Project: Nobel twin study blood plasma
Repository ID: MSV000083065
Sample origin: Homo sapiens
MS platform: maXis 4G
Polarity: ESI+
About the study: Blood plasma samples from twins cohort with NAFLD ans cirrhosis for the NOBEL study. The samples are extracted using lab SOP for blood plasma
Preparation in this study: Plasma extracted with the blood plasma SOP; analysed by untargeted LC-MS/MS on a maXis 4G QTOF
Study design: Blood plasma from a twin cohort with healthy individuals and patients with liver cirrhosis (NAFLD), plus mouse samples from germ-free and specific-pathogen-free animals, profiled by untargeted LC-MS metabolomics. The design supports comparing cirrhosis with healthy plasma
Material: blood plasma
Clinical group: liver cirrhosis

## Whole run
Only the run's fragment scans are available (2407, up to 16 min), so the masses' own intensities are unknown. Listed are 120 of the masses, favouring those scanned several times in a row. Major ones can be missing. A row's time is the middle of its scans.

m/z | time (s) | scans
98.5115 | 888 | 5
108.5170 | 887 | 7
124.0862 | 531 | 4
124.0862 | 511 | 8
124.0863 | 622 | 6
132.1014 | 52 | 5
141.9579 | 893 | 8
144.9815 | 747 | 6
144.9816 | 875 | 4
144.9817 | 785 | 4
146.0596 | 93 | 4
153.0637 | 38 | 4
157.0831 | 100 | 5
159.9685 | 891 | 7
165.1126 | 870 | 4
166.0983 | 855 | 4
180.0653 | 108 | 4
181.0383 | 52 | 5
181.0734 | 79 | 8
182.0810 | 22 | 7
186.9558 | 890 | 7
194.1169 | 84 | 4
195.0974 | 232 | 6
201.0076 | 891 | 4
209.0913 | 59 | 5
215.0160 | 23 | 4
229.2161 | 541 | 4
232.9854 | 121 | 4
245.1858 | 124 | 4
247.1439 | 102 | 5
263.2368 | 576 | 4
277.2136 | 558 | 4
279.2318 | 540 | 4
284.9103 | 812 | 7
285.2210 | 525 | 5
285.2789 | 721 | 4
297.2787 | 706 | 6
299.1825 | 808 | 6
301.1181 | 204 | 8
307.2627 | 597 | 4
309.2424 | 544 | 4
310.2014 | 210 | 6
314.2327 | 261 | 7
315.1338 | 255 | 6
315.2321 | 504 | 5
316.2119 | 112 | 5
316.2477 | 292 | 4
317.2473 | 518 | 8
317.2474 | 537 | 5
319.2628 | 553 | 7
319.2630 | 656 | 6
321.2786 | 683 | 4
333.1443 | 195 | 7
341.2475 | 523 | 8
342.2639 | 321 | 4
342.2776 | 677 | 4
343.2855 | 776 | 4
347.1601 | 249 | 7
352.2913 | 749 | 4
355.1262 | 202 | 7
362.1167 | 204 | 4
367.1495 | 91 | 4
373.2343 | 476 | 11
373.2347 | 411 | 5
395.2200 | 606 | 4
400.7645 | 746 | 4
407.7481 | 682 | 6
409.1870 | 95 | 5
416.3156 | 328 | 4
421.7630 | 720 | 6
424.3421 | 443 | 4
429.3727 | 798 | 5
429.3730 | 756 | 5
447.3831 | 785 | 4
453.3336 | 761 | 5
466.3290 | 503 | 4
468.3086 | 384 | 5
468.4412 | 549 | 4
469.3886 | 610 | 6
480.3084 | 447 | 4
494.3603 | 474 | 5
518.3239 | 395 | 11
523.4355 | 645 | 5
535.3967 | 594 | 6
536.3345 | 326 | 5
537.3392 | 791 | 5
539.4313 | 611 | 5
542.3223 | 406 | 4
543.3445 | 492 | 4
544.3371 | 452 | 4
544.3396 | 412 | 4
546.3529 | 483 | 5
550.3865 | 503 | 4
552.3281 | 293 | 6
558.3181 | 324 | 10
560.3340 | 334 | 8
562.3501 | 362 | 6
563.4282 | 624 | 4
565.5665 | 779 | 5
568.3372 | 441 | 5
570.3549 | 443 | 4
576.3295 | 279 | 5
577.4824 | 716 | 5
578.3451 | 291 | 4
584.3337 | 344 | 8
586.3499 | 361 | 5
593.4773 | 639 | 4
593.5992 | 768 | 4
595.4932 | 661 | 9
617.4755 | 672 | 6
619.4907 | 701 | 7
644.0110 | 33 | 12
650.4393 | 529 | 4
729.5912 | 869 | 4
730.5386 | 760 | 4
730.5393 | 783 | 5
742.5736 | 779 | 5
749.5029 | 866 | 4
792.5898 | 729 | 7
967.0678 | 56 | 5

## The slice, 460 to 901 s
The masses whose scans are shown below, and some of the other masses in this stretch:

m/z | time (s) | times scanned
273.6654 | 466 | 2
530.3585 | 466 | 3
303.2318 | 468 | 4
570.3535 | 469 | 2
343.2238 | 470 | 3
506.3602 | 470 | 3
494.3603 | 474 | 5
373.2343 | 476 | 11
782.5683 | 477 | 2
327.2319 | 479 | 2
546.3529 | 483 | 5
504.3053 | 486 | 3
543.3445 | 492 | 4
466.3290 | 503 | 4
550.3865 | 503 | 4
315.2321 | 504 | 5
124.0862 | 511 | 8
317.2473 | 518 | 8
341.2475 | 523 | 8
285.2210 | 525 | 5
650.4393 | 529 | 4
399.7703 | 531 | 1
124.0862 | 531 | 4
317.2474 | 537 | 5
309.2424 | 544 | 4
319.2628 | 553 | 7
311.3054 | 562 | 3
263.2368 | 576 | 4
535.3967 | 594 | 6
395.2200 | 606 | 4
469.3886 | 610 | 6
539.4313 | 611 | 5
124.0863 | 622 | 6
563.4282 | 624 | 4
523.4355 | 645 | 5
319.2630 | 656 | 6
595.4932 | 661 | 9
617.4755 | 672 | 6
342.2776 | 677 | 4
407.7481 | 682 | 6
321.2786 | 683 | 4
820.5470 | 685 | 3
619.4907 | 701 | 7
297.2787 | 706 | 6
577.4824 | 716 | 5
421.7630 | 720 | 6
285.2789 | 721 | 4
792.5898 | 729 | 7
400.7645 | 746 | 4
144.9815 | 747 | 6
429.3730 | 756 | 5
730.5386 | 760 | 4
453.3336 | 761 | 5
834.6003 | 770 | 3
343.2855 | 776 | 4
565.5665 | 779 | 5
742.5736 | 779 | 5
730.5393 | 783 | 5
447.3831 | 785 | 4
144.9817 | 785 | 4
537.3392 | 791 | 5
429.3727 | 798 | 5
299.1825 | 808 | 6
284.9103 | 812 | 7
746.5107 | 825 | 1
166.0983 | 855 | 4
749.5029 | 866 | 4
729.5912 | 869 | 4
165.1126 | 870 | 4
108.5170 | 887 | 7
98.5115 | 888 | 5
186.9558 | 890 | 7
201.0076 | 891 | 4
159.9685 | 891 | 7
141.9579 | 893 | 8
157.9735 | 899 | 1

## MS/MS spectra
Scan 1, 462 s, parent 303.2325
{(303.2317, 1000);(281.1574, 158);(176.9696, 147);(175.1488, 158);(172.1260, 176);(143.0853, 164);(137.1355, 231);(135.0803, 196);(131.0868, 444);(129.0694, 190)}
Low-mass fragments fit 143.0853 C11H11+, 135.0803 C9H11O+, 129.0694 C10H9+. Formula: undetermined. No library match.

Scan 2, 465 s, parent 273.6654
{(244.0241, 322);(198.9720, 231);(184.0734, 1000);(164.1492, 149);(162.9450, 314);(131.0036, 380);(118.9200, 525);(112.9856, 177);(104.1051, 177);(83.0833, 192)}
Likely inorganic or metal-containing ion. This scan alone may not settle the call.

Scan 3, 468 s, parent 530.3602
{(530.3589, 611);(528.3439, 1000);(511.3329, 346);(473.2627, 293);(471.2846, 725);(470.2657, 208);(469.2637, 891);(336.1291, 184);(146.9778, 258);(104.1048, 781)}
Tentative composition C28H53NO6P+. Some main peaks are unassigned, so the spectrum may be mixed.

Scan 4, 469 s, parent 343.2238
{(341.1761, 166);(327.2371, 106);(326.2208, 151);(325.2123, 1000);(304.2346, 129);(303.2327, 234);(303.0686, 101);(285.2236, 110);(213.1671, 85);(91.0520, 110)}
Ion C20H32NaO3+, likely [M+Na]+ of C20H32O3; structure open.
Chance of each structure for C20H32O3 [M+Na]+:
C=CC(C)(O)CCC1C(=C)CCC2C(C)(C(=O)O)CCCC12C (0.14)
C=CC(C)(O)CCC1=C(C)CCC2C(C)(C(=O)O)CCCC12C (0.03)
not listed (0.83)
Peak assignments:
325.2123 C20H30NaO2+ (H2O lost)
326.2208 C20H31NaO2+•

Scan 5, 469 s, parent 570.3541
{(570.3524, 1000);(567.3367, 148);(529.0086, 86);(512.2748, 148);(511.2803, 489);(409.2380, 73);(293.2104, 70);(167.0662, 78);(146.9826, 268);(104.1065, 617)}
Ion formula C28H54NNaO7P+; adduct and structure open. This scan alone may not settle the call.

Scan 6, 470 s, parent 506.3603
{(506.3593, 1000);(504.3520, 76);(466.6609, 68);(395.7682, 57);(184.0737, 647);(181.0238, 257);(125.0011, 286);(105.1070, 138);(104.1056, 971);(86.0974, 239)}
Ion formula C26H53NO6P+; adduct and structure open. This scan alone may not settle the call.

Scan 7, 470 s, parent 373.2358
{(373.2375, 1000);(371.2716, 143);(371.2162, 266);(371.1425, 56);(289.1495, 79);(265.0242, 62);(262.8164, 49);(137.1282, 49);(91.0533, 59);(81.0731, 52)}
Low-mass fragments fit 91.0533 C7H7+. Commonly read as 91.0533 (benzyl or tropylium), though other structures fit. Formula: undetermined. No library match.

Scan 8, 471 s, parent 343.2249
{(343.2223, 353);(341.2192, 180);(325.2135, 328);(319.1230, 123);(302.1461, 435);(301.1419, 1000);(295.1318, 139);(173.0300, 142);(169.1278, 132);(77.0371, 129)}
Ion formula C20H32NaO3+; adduct and structure open. This scan alone may not settle the call. Some main peaks are unassigned, so the spectrum may be mixed.

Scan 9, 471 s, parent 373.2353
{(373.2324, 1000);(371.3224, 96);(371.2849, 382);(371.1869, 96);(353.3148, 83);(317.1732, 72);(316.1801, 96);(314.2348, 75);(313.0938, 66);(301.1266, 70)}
Tentative composition C21H34NaO4+. This scan alone may not settle the call.

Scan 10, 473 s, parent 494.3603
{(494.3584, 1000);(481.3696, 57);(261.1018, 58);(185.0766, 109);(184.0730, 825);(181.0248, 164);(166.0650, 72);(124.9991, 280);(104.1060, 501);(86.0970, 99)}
Ion C25H53NO6P+, likely [M+H]+ of C25H52NO6P; structure open. Class: Glycerophospholipids.
Peak assignments:
86.0970 C5H12N+
104.1060 C5H14NO+
124.9991 C2H6O4P+
181.0248 C5H10O5P+
184.0730 C5H15NO4P+
494.3584 C25H53NO6P+ (precursor)

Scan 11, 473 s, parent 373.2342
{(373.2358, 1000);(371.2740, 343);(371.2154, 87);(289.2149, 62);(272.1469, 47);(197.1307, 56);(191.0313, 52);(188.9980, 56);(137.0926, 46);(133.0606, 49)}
Formula: undetermined. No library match.

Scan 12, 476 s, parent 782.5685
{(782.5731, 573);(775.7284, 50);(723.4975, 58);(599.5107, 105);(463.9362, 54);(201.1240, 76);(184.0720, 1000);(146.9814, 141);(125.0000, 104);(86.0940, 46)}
Formula: undetermined. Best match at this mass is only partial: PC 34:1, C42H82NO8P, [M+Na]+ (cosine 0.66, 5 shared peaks).

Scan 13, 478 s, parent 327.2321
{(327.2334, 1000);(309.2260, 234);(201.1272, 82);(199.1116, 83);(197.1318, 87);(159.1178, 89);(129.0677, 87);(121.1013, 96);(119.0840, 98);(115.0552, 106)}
Formula: undetermined. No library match.

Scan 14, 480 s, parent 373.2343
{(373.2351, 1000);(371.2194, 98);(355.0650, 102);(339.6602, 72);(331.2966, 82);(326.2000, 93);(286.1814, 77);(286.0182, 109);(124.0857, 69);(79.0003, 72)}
Tentative composition C21H34NaO4+. This scan alone may not settle the call.

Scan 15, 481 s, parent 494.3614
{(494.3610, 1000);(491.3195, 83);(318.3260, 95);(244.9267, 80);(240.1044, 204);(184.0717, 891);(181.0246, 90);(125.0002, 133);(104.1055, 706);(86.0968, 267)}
Tentative composition C25H53NO6P+. Class: Glycerophospholipids.
Peak assignments:
86.0968 C5H12N+
125.0002 C2H6O4P+
181.0246 C5H10O5P+
184.0717 C5H15NO4P+
494.3610 C25H53NO6P+ (precursor)

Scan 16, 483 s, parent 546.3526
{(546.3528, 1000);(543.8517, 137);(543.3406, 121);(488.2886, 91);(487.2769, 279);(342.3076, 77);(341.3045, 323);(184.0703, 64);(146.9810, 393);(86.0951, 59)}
Probably LPC 18:0, C26H54NO7P, as [M+Na]+.
Peak assignments:
86.0951 C5H12N+
146.9810 C2H5NaO4P+
341.3045 C21H41O3+
487.2769 C23H45NaO7P+ (C3H9N lost)

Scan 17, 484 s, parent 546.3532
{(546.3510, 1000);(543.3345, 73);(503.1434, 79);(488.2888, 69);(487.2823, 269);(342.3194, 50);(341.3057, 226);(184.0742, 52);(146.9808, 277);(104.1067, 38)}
Ion C26H54NNaO7P+, likely [M+Na]+ of C26H54NO7P; structure open.

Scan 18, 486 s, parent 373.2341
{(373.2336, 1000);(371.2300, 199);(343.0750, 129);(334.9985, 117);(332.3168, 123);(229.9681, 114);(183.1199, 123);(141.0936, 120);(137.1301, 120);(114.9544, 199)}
Tentative composition C21H34NaO4+. This scan alone may not settle the call.

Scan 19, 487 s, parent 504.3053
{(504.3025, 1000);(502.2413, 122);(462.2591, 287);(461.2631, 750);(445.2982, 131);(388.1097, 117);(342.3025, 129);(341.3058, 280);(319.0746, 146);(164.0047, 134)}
Tentatively the lipid LPE 18:0 (C23H48NO7P, [M+Na]+).

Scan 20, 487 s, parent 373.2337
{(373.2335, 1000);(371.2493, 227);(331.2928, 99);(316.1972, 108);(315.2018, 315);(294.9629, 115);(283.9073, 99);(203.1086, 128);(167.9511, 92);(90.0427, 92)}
Tentative composition C21H34NaO4+. This scan alone may not settle the call.

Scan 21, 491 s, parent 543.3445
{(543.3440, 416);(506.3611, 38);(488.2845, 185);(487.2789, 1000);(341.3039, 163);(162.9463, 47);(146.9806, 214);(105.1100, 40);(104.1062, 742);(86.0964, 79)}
Low-mass fragments fit 104.1062 C5H14NO+, 86.0964 C5H12N+. Commonly read as 104.1062 (choline), though other structures fit. Formula: undetermined. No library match.

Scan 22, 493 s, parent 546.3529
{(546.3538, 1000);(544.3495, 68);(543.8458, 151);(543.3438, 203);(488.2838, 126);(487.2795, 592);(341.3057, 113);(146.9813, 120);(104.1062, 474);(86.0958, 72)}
Tentatively the lipid LPC 18:0 (C26H54NO7P, [M+Na]+).

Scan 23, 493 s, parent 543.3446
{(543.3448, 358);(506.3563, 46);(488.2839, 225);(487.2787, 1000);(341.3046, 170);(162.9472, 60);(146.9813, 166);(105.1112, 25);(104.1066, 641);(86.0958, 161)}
Low-mass fragments fit 104.1066 C5H14NO+, 86.0958 C5H12N+. Commonly read as 104.1066 (choline), though other structures fit. Formula: undetermined. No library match.

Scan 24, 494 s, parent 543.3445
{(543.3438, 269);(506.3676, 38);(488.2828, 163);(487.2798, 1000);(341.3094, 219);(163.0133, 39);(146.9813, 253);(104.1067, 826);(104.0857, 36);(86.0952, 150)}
Losses from the precursor: C4H8 to 487.2798. Low-mass fragments fit 104.1067 C5H14NO+. Commonly read as 104.1067 (choline), though other structures fit. Formula: undetermined. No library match.

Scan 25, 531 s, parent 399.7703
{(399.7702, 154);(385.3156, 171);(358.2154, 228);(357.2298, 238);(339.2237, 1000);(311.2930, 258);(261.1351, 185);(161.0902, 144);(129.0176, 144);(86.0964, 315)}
Low-mass fragments fit 129.0176 C5H5O4+, 86.0964 C5H12N+. Formula: undetermined. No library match.

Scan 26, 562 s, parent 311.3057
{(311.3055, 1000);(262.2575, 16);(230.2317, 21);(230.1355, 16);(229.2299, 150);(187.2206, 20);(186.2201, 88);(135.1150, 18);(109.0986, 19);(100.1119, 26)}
Ion formula C19H39N2O+; adduct and structure open. This scan alone may not settle the call.

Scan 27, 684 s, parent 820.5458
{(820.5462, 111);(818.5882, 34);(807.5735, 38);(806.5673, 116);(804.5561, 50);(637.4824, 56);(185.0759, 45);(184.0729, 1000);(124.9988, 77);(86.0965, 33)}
Ion formula C44H80NNaO9P+; adduct and structure open. Class: Glycerophospholipids. This ion alone may not settle the call.

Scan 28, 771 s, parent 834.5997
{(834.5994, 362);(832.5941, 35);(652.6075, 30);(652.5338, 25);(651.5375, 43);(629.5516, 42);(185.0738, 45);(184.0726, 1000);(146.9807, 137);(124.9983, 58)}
Lipid PC 40:6 (C48H84NO8P, [M+H]+); chains and positions are not fixed.
Peak assignments:
124.9983 C2H6O4P+
184.0726 C5H15NO4P+
834.5994 C48H85NO8P+ (precursor)

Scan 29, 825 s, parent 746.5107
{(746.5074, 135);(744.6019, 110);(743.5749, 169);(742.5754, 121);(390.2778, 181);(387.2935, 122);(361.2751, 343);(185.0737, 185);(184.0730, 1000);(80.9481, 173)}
Tentative composition C43H73NO7P+. Class: Glycerophospholipids.
Peak assignments:
184.0730 C5H15NO4P+
361.2751 C26H35N+•
390.2778 C27H36NO+
746.5074 C43H73NO7P+ (precursor)

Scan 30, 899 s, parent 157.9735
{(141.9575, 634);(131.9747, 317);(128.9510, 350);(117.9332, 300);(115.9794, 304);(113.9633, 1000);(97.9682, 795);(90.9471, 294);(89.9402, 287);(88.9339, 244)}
Likely inorganic or metal-containing ion.

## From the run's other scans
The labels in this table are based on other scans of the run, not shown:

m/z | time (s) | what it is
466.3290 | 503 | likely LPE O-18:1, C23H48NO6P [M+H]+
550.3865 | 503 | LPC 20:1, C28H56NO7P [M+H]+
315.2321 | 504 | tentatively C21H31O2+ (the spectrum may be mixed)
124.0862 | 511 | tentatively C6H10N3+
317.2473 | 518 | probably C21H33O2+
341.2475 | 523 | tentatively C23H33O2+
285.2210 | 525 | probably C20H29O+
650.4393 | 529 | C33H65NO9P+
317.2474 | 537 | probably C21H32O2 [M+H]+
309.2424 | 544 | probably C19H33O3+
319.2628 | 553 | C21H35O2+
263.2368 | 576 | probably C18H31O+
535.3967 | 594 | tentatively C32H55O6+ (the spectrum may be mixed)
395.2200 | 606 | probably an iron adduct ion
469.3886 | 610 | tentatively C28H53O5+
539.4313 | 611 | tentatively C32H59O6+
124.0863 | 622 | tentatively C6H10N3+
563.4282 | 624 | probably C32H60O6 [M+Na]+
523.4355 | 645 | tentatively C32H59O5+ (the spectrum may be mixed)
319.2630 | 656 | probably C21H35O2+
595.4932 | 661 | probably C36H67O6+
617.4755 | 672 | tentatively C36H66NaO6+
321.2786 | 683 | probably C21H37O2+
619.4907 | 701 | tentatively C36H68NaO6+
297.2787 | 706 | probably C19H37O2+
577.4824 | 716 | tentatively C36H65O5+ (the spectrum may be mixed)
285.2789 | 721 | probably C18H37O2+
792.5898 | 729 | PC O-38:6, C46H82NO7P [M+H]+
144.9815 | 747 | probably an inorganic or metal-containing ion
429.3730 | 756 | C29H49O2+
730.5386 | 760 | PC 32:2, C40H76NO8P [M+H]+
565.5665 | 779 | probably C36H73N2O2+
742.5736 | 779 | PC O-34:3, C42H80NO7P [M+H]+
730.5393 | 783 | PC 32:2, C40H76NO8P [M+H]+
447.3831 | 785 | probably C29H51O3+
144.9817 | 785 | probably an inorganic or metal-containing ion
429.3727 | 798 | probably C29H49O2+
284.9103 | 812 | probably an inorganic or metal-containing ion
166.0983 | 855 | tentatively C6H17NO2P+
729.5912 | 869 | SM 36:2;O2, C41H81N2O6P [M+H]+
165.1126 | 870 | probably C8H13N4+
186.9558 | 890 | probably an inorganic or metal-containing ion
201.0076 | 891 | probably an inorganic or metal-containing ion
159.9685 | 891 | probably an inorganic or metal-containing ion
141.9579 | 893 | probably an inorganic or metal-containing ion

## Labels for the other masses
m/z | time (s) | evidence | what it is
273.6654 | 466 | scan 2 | probably an inorganic or metal-containing ion
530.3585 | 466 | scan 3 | tentatively C28H53NO6P+ (the spectrum may be mixed)
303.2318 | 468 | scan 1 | unassigned
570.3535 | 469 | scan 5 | probably C28H54NNaO7P+
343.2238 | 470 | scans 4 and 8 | probably C20H32O3 [M+Na]+
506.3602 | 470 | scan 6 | probably C26H53NO6P+
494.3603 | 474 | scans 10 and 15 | probably C25H52NO6P [M+H]+
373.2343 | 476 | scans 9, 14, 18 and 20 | tentatively C21H34NaO4+
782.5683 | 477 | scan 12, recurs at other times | unassigned (perhaps background, or a peak's tail)
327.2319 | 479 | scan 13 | unassigned
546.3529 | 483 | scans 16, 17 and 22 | likely LPC 18:0, C26H54NO7P [M+Na]+
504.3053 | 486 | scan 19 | tentatively LPE 18:0, C23H48NO7P [M+Na]+
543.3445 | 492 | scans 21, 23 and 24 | unassigned
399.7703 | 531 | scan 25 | unassigned
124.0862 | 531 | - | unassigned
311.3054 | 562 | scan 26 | probably C19H39N2O+
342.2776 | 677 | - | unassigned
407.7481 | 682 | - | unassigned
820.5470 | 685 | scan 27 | probably C44H80NNaO9P+
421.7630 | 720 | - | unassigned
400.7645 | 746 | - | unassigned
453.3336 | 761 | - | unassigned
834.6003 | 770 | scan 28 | PC 40:6, C48H84NO8P [M+H]+
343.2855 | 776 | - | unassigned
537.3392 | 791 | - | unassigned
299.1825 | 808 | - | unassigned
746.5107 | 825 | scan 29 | tentatively C43H73NO7P+
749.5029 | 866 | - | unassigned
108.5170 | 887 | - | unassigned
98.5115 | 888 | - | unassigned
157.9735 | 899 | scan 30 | probably an inorganic or metal-containing ion